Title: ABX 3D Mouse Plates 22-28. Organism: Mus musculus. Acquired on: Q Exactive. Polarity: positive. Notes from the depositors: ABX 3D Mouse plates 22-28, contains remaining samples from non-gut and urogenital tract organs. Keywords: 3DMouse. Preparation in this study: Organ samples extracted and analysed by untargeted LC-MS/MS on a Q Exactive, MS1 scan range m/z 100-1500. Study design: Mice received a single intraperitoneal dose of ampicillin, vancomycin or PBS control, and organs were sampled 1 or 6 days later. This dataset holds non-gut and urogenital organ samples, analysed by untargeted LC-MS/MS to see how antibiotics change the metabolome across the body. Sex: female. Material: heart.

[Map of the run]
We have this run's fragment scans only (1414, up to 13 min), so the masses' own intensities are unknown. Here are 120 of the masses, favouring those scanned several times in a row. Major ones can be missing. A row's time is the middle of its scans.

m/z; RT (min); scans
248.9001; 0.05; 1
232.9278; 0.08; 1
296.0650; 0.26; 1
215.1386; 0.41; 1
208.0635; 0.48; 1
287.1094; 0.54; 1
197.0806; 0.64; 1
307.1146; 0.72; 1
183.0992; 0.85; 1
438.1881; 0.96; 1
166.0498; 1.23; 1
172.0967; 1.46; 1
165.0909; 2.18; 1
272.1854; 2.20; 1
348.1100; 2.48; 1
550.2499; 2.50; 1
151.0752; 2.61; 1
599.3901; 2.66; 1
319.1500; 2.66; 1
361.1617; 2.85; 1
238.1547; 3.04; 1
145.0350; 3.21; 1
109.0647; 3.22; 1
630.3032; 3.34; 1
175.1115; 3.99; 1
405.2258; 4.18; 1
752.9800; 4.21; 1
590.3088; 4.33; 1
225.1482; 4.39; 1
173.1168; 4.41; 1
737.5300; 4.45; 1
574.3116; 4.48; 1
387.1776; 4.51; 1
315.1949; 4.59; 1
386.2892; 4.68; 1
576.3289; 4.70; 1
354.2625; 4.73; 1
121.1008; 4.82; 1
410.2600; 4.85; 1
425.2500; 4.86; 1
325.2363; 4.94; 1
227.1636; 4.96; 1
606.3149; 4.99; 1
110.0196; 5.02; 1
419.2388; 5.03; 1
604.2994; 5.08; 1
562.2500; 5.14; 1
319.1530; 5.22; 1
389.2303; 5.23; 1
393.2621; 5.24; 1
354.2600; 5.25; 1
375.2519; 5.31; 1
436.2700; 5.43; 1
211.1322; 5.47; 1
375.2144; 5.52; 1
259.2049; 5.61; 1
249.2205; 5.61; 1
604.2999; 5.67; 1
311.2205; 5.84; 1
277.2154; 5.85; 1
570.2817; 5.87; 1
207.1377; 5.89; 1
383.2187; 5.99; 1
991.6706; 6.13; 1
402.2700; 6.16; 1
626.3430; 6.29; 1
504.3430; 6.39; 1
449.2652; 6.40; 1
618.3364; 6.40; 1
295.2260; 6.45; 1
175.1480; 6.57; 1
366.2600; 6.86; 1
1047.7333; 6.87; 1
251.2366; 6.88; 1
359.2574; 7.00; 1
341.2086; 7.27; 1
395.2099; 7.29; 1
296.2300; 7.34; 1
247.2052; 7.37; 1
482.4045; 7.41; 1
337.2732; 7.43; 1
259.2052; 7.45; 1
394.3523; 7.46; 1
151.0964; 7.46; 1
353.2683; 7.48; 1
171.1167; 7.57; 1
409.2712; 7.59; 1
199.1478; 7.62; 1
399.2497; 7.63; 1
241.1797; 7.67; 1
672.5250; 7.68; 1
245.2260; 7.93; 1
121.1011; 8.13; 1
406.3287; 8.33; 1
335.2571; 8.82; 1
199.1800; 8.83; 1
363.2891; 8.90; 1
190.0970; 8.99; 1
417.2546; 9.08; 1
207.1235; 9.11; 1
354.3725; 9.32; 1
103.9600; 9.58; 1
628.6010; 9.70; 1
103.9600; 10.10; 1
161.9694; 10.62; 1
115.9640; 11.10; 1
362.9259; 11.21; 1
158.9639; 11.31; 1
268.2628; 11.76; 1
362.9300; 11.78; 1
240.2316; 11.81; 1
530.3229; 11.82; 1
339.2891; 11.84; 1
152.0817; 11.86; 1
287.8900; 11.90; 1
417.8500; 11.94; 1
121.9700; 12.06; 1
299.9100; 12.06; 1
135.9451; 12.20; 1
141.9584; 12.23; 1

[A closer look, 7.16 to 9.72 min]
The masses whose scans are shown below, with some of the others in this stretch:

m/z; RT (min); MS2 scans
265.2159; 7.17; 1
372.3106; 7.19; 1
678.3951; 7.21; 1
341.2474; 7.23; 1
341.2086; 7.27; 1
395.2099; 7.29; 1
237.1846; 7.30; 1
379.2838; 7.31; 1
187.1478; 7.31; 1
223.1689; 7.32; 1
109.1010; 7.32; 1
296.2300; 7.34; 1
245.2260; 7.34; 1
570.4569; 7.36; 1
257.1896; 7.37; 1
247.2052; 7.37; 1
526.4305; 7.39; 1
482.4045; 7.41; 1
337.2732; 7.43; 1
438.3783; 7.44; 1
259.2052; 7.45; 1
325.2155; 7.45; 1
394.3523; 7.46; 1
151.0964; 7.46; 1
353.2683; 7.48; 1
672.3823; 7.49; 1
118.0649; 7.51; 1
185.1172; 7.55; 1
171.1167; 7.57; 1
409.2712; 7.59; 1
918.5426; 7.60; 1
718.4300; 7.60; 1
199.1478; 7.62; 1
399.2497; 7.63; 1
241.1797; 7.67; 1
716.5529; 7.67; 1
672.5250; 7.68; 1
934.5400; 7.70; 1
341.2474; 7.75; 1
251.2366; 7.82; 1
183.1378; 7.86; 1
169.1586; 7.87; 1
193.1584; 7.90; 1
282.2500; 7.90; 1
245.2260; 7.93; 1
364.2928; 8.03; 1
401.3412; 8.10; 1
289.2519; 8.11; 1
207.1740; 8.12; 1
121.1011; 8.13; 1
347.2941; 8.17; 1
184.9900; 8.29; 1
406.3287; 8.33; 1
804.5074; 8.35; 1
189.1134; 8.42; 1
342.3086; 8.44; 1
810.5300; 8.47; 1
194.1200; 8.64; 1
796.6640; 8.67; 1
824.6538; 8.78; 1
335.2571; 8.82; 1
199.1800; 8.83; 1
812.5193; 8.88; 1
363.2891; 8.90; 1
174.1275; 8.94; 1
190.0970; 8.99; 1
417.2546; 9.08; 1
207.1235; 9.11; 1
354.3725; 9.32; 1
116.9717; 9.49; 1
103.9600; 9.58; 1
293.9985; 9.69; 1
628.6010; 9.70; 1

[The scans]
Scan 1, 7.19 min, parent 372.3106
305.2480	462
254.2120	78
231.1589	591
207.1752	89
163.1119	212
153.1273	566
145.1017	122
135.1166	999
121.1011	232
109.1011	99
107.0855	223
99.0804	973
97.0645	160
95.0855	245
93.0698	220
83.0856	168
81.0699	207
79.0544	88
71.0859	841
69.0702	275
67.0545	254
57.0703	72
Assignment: Tentative composition C21H42NO4+. Another ion of the same compound would help confirm this. Estimated probability 0.58.
Assigned peaks: 305.2480: C20H33O2+ | 254.2120: C15H28NO2+ | 231.1589: C12H23O4+ | 163.1119: C11H15O+ | 153.1273: C10H17O+ | 145.1017: C11H13+ | 135.1166: C10H15+ | 121.1011: C9H13+ | 109.1011: C8H13+ | 107.0855: C8H11+ | 99.0804: C6H11O+ | 97.0645: C6H9O+ | 95.0855: C7H11+ | 93.0698: C7H9+ | 83.0856: C6H11+ | 81.0699: C6H9+ | 79.0544: C6H7+ | 71.0859: C5H11+ | 69.0702: C5H9+ | 67.0545: C5H7+ | 57.0703: C4H9+

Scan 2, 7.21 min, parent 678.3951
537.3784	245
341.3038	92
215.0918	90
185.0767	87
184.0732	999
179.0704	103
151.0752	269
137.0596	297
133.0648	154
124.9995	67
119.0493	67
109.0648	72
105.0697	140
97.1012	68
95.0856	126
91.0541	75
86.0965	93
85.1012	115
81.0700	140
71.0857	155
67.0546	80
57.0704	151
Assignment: Composition C33H61NO11P+; not identified further. Estimated probability 0.91. Class: Glycerophospholipids.
Assigned peaks: 537.3784: C31H53O7+ | 341.3038: C21H41O3+ | 215.0918: C10H15O5+ | 184.0732: C5H15NO4P+ | 179.0704: C10H11O3+ | 151.0752: C9H11O2+ | 137.0596: C8H9O2+ | 133.0648: C9H9O+ | 124.9995: C2H6O4P+ | 119.0493: C8H7O+ | 109.0648: C7H9O+ | 105.0697: C8H9+ | 97.1012: C7H13+ | 95.0856: C7H11+ | 91.0541: C7H7+ | 86.0965: C5H12N+ | 85.1012: C6H13+ | 81.0700: C6H9+ | 71.0857: C5H11+ | 67.0546: C5H7+ | 57.0704: C4H9+

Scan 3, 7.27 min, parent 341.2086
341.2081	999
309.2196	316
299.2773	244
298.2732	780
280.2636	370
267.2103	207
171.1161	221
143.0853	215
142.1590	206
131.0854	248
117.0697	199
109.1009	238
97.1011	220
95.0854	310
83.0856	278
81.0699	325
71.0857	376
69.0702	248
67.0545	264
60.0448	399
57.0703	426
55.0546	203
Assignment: Low-mass fragments fit 171.1161 C13H15+, 143.0853 C11H11+, 142.1590 C9H20N+, 131.0854 C10H11+, 117.0697 C9H9+, 109.1009 C8H13+, 97.1011 C7H13+, 95.0854 C7H11+, 83.0856 C6H11+, 81.0699 C6H9+, 71.0857 C5H11+, 69.0702 C5H9+, 67.0545 C5H7+, 60.0448 C2H6NO+, 57.0703 C4H9+, 55.0546 C4H7+. No confident formula. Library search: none.

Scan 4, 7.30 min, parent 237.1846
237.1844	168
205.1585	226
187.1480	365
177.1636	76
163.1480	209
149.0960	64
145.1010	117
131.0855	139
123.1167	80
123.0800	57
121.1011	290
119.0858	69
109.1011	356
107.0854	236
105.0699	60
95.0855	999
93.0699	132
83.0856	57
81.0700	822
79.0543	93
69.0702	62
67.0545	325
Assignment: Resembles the [M+H]+ spectrum of FA 18:3 methyl ester (m/z 293.2475); the precursor differs by -C4H8. Likely C15H24O2, observed as [M+H]+. Reads as C4H8 fewer (shorter chain). The formula is firmer than the structure.
Assigned peaks: 237.1844: C15H25O2+ (precursor) | 205.1585: C14H21O+ (loss of CH4O) | 187.1480: C14H19+ | 163.1480: C12H19+ (loss of C3H6O2) | 149.0960: C10H13O+ (loss of C5H12O) | 123.1167: C9H15+ | 123.0800: C8H11O+ | 121.1011: C9H13+ | 119.0858: C9H11+ | 109.1011: C8H13+ | 107.0854: C8H11+ | 105.0699: C8H9+ | 95.0855: C7H11+ | 93.0699: C7H9+ | 83.0856: C6H11+ | 81.0700: C6H9+ | 79.0543: C6H7+ | 69.0702: C5H9+ | 67.0545: C5H7+

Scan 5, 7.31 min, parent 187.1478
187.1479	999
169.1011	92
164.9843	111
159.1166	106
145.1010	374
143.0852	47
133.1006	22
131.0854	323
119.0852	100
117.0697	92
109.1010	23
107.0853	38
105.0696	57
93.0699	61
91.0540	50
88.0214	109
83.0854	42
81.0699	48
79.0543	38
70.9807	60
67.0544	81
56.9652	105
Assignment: Composition C14H19+; not identified further. Estimated probability 0.99.
Assigned peaks: 187.1479: C14H19+ (precursor) | 159.1166: C12H15+ (loss of C2H4) | 145.1010: C11H13+ (loss of C3H6) | 143.0852: C11H11+ (loss of C3H8) | 133.1006: C10H13+ (loss of C4H6) | 131.0854: C10H11+ (loss of C4H8) | 119.0852: C9H11+ (loss of C5H8) | 117.0697: C9H9+ (loss of C5H10) | 109.1010: C8H13+ (loss of C6H6) | 107.0853: C8H11+ (loss of C6H8) | 105.0696: C8H9+ (loss of C6H10) | 93.0699: C7H9+ (loss of C7H10) | 91.0540: C7H7+ (loss of C7H12) | 83.0854: C6H11+ | 81.0699: C6H9+ | 79.0543: C6H7+ | 67.0544: C5H7+

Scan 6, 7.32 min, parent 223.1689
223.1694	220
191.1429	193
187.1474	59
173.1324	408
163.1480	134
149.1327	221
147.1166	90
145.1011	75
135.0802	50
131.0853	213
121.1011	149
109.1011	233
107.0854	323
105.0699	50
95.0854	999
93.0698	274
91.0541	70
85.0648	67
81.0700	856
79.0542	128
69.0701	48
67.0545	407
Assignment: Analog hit: FA 17:2;O | [M+H-H2O]+ | delta -42.0470 | -C3H6. That gives C14H23O2+. Treat the relationship as a lead only.
Assigned peaks: 223.1694: C14H23O2+ (precursor) | 191.1429: C13H19O+ (loss of CH4O) | 187.1474: C14H19+ (loss of 2 H2O) | 173.1324: C13H17+ | 163.1480: C12H19+ (loss of C2H4O2) | 149.1327: C11H17+ (loss of C3H6O2) | 147.1166: C11H15+ (loss of C3H8O2) | 145.1011: C11H13+ | 135.0802: C9H11O+ (loss of C5H12O) | 121.1011: C9H13+ | 109.1011: C8H13+ | 107.0854: C8H11+ | 105.0699: C8H9+ | 95.0854: C7H11+ | 93.0698: C7H9+ | 91.0541: C7H7+ | 85.0648: C5H9O+ | 81.0700: C6H9+ | 79.0542: C6H7+ | 69.0701: C5H9+ | 67.0545: C5H7+

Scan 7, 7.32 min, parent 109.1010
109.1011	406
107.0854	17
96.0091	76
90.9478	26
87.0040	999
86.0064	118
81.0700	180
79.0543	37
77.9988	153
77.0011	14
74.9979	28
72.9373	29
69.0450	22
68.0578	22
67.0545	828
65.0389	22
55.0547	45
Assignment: Composition C8H13+; not identified further. A better scan would help confirm this.

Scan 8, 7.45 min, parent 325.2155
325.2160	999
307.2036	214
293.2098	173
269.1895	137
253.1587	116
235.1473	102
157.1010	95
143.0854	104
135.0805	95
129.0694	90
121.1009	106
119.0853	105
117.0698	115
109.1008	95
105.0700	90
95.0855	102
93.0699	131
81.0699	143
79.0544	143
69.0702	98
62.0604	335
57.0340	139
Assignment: Tentative composition C22H29O2+. Estimated probability 0.75.
Assigned peaks: 325.2160: C22H29O2+ (precursor) | 269.1895: C19H25O+ (loss of C3H4O) | 253.1587: C18H21O+ (loss of C4H8O) | 235.1473: C18H19+ (loss of C4H10O2) | 157.1010: C12H13+ | 143.0854: C11H11+ | 135.0805: C9H11O+ | 129.0694: C10H9+ | 121.1009: C9H13+ | 119.0853: C9H11+ | 117.0698: C9H9+ | 109.1008: C8H13+ | 105.0700: C8H9+ | 95.0855: C7H11+ | 93.0699: C7H9+ | 81.0699: C6H9+ | 79.0544: C6H7+ | 69.0702: C5H9+ | 57.0340: C3H5O+

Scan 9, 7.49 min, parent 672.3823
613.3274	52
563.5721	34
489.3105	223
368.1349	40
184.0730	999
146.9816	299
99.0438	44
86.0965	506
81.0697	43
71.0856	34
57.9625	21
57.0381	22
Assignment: Composition C32H60NNaO10P+; not identified further. Estimated probability 0.99. Class: Glycerophospholipids.
Assigned peaks: 146.9816: C2H5NaO4P+ | 99.0438: C5H7O2+ | 86.0965: C5H12N+ | 81.0697: C6H9+

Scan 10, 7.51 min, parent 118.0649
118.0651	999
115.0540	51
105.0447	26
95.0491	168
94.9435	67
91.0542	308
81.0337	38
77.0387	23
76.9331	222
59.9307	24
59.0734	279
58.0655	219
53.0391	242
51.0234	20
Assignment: Composition C8H8N+; not identified further.

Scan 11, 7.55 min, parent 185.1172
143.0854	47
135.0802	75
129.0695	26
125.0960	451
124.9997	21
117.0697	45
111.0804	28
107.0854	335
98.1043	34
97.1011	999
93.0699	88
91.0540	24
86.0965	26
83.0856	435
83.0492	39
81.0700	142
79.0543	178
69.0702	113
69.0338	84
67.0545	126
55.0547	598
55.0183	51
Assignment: Composition C10H17O3+; not identified further. Estimated probability 1.00.
Assigned peaks: 135.0802: C9H11O+ | 125.0960: C8H13O+ (loss of C2H4O2) | 117.0697: C9H9+ | 107.0854: C8H11+ (loss of C2H6O3) | 97.1011: C7H13+ (loss of C3H4O3) | 93.0699: C7H9+ (loss of C3H8O3) | 83.0856: C6H11+ | 81.0700: C6H9+ | 79.0543: C6H7+ | 69.0702: C5H9+ | 69.0338: C4H5O+ | 67.0545: C5H7+ | 55.0547: C4H7+ | 55.0183: C3H3O+

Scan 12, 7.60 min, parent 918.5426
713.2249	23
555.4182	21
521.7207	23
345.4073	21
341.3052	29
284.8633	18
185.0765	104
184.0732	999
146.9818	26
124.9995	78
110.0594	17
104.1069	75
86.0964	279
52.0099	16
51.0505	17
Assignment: Low-mass fragments fit 104.1069 C5H14NO+, 86.0964 C5H12N+. No confident formula. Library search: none.

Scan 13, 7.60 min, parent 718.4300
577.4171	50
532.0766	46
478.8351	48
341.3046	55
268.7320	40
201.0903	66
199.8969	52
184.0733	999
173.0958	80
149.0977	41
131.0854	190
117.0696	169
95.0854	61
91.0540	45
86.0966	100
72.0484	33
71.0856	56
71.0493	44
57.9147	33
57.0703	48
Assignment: Tentative composition C36H65NO11P+.
Assigned peaks: 341.3046: C21H41O3+ | 201.0903: C13H13O2+ | 184.0733: C5H15NO4P+ | 173.0958: C12H13O+ | 131.0854: C10H11+ | 117.0696: C9H9+ | 95.0854: C7H11+ | 91.0540: C7H7+ | 86.0966: C5H12N+ | 71.0856: C5H11+ | 71.0493: C4H7O+ | 57.0703: C4H9+

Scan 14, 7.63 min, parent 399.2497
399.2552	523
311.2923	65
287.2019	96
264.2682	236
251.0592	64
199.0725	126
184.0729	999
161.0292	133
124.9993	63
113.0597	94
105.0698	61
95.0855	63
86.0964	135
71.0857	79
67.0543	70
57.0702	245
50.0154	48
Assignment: Low-mass fragments fit 113.0597 C6H9O2+, 105.0698 C8H9+, 95.0855 C7H11+, 86.0964 C5H12N+, 71.0857 C5H11+, 67.0543 C5H7+, 57.0702 C4H9+. No confident formula. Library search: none.

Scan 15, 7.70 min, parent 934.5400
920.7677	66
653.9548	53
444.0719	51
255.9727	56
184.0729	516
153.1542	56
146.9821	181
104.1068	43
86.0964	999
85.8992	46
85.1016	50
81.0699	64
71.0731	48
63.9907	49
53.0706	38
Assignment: Low-mass fragments fit 86.0964 C5H12N+, 85.1016 C6H13+, 81.0699 C6H9+. No confident formula. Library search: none.

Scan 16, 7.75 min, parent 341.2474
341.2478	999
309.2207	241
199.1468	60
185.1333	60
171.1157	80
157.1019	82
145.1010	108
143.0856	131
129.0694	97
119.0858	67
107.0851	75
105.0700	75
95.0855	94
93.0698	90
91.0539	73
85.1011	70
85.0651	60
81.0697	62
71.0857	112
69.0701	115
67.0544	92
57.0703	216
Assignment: Tentative composition C23H33O2+. Estimated probability 0.73.
Assigned peaks: 341.2478: C23H33O2+ (precursor) | 309.2207: C22H29O+ (loss of CH4O) | 185.1333: C14H17+ | 171.1157: C13H15+ | 157.1019: C12H13+ | 145.1010: C11H13+ | 143.0856: C11H11+ | 129.0694: C10H9+ | 119.0858: C9H11+ | 107.0851: C8H11+ | 105.0700: C8H9+ | 95.0855: C7H11+ | 93.0698: C7H9+ | 91.0539: C7H7+ | 85.1011: C6H13+ | 85.0651: C5H9O+ | 81.0697: C6H9+ | 71.0857: C5H11+ | 69.0701: C5H9+ | 67.0544: C5H7+ | 57.0703: C4H9+

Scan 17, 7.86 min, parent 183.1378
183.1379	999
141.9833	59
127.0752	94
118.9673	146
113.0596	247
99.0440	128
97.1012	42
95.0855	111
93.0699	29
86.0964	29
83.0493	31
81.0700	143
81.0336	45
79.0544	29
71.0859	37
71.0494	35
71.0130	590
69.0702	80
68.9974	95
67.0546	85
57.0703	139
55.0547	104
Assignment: Ion C11H19O2+, likely [M+H]+ of C11H18O2; structure open. Estimated probability 0.95.
Ranked candidates for C11H18O2 [M+H]+: 2-hexyl-2,3-dihydropyran-4-one, CCCCCCC1CC(=O)C=CO1 (18%) | 4-hexyl-3-hydroxycyclopent-2-en-1-one, CCCCCCC1CC(=O)C=C1O (4%) | 3-methyl-2-pentyl-2,3-dihydropyran-4-one, CCCCCC1OC=CC(=O)C1C (4%) | 2-methyl-2-pentyl-3H-pyran-4-one, CCCCCC1(C)CC(=O)C=CO1 (4%) | other (70%)
Assigned peaks: 183.1379: C11H19O2+ (precursor) | 127.0752: C7H11O2+ (loss of C4H8) | 113.0596: C6H9O2+ (loss of C5H10) | 99.0440: C5H7O2+ (loss of C6H12) | 97.1012: C7H13+ (loss of C4H6O2) | 95.0855: C7H11+ (loss of C4H8O2) | 93.0699: C7H9+ (loss of C4H10O2) | 83.0493: C5H7O+ | 81.0700: C6H9+ | 81.0336: C5H5O+ | 79.0544: C6H7+ | 71.0859: C5H11+ | 71.0494: C4H7O+ | 71.0130: C3H3O2+ | 69.0702: C5H9+ | 68.9974: C3HO2+ | 67.0546: C5H7+ | 57.0703: C4H9+ | 55.0547: C4H7+

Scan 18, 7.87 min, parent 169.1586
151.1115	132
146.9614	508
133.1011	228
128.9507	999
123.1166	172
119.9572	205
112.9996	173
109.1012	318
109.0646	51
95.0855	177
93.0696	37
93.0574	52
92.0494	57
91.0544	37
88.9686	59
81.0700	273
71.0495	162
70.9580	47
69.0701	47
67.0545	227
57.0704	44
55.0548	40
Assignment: Ion C11H21O+, likely [M+H]+ of C11H20O; structure open. Some main peaks are unassigned, so the spectrum may be mixed.

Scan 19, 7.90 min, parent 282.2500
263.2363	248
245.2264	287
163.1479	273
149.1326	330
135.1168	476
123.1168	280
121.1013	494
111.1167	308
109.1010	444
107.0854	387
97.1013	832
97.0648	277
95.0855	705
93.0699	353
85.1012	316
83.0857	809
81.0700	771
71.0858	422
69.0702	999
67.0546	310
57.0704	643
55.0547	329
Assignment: Low-mass fragments fit 85.1012 C6H13+, 81.0700 C6H9+, 71.0858 C5H11+, 69.0702 C5H9+, 67.0546 C5H7+, 57.0704 C4H9+, 55.0547 C4H7+. No confident formula. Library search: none.

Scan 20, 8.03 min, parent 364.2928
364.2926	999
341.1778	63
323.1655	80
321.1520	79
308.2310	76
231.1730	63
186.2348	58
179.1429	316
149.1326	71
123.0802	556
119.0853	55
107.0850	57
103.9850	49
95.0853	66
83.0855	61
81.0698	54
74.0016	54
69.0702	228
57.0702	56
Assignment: Tentative composition C23H39O3+. What was isolated is the M+1 isotope of that ion. Estimated probability 0.60.

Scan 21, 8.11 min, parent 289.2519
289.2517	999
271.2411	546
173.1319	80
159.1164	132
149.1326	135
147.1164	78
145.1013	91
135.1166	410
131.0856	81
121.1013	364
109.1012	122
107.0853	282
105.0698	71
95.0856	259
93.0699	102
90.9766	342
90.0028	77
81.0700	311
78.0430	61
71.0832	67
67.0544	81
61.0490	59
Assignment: Composition C20H33O+; not identified further. Estimated probability 1.00.
Assigned peaks: 289.2517: C20H33O+ (precursor) | 271.2411: C20H31+ (loss of H2O) | 173.1319: C13H17+ | 159.1164: C12H15+ | 149.1326: C11H17+ | 147.1164: C11H15+ | 145.1013: C11H13+ | 135.1166: C10H15+ | 131.0856: C10H11+ | 121.1013: C9H13+ | 109.1012: C8H13+ | 107.0853: C8H11+ | 105.0698: C8H9+ | 95.0856: C7H11+ | 93.0699: C7H9+ | 81.0700: C6H9+ | 67.0544: C5H7+

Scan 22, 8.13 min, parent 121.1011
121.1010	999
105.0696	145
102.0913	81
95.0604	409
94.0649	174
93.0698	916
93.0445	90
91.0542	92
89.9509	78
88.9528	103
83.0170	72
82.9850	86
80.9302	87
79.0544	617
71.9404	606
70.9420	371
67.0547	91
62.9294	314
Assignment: Composition C9H13+; not identified further.

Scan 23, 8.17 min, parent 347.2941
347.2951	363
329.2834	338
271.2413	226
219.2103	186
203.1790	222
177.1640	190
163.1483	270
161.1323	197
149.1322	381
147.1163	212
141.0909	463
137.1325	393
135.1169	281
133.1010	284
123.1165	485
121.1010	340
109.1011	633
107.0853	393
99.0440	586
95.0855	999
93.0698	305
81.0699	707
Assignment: Composition C23H39O2+; not identified further. Estimated probability 0.98.
Assigned peaks: 347.2951: C23H39O2+ (precursor) | 329.2834: C23H37O+ (loss of H2O) | 271.2413: C20H31+ (loss of C3H8O2) | 219.2103: C16H27+ | 203.1790: C15H23+ | 177.1640: C13H21+ | 163.1483: C12H19+ | 161.1323: C12H17+ | 149.1322: C11H17+ | 147.1163: C11H15+ | 141.0909: C8H13O2+ | 137.1325: C10H17+ | 135.1169: C10H15+ | 133.1010: C10H13+ | 123.1165: C9H15+ | 121.1010: C9H13+ | 109.1011: C8H13+ | 107.0853: C8H11+ | 99.0440: C5H7O2+ | 95.0855: C7H11+ | 93.0698: C7H9+ | 81.0699: C6H9+

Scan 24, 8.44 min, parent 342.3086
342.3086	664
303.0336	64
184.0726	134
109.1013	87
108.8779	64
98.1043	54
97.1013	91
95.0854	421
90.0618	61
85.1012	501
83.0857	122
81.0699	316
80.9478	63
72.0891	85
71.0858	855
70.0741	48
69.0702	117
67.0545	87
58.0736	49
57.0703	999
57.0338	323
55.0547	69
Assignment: Low-mass fragments fit 109.1013 C8H13+, 97.1013 C7H13+, 95.0854 C7H11+, 85.1012 C6H13+, 83.0857 C6H11+, 81.0699 C6H9+, 71.0858 C5H11+, 69.0702 C5H9+, 67.0545 C5H7+, 57.0703 C4H9+, 57.0338 C3H5O+, 55.0547 C4H7+. No confident formula. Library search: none.

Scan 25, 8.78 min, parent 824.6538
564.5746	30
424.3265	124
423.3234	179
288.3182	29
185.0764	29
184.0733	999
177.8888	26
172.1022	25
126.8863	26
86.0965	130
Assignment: [M+H]+ of PC O-40:4, C48H90NO7P (rule-based lipid annotation).
Assigned peaks: 423.3234: C22H48O5P+ | 184.0733: C5H15NO4P+ | 86.0965: C5H12N+

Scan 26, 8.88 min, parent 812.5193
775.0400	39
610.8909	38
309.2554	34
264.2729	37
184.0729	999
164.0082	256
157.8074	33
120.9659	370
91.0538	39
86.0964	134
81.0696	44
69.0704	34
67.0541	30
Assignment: Composition C45H76NNaO8P+; not identified further. Estimated probability 0.98. Class: Glycerophospholipids. Another ion of the same compound would help confirm this.
Assigned peaks: 164.0082: C2H8NNaO4P+ | 86.0964: C5H12N+ | 81.0696: C6H9+

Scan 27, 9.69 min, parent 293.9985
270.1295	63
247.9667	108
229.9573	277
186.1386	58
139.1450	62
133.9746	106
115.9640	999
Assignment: Reads as inorganic or metal-containing ion. Estimated probability 0.80.

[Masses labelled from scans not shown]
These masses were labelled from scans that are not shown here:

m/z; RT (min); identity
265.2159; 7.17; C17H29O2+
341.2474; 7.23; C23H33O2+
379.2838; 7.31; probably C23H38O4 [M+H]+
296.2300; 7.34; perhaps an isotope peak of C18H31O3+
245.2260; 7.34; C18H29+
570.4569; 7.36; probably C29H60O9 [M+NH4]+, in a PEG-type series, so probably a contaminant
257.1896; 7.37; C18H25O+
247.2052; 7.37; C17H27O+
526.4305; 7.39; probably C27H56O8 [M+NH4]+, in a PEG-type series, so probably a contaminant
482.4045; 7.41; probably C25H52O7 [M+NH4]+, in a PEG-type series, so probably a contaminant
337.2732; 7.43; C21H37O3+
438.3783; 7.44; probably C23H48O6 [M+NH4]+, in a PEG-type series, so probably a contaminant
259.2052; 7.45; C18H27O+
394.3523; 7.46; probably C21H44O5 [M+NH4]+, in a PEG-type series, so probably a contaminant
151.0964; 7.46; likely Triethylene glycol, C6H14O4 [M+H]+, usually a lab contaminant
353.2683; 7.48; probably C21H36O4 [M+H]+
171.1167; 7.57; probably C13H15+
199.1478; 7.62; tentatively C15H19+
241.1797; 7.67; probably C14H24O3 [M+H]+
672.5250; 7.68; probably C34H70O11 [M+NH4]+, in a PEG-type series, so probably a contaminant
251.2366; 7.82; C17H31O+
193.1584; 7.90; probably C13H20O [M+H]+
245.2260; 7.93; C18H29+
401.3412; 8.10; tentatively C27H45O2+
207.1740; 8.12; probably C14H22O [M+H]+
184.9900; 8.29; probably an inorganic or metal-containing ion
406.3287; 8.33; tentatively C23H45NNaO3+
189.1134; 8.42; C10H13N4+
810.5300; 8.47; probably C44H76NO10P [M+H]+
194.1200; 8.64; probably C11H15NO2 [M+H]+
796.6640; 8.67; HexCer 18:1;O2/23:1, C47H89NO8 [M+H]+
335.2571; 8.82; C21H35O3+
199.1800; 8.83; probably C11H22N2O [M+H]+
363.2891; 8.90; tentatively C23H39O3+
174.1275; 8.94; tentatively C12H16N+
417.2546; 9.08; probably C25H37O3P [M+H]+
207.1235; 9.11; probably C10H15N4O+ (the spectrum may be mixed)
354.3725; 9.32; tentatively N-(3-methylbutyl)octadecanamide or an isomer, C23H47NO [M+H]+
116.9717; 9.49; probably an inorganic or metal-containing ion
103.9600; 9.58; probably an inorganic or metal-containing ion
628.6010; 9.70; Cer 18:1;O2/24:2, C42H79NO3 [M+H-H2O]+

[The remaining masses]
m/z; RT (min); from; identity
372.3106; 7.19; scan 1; tentatively C21H42NO4+
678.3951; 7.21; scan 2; C33H61NO11P+
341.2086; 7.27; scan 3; not assigned
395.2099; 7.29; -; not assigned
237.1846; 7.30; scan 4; probably C15H24O2 [M+H]+
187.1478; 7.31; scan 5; C14H19+
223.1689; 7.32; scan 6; C14H23O2+
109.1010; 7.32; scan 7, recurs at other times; probably C8H13+ (perhaps background, or a peak's tail)
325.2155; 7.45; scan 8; tentatively C22H29O2+
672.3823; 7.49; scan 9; C32H60NNaO10P+
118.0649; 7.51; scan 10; probably C8H8N+
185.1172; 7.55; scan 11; C10H17O3+
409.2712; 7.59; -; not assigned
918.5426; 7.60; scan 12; not assigned
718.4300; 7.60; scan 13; tentatively C36H65NO11P+
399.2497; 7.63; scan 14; not assigned
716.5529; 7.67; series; likely an ethoxylated polymer, one of a series 44.026 Da apart in neutral mass
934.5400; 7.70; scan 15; not assigned
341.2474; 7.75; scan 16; tentatively C23H33O2+
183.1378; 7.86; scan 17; probably C11H18O2 [M+H]+
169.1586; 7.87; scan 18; probably C11H20O [M+H]+ (the spectrum may be mixed)
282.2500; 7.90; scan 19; not assigned
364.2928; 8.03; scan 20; perhaps an isotope peak of C23H39O3+
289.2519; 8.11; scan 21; C20H33O+
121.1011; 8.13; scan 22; probably C9H13+
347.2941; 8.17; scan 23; C23H39O2+
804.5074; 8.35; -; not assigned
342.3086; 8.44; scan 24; not assigned
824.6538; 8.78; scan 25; PC O-40:4, C48H90NO7P [M+H]+
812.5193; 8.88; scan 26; probably C45H76NNaO8P+
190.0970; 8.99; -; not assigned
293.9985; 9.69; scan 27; probably an inorganic or metal-containing ion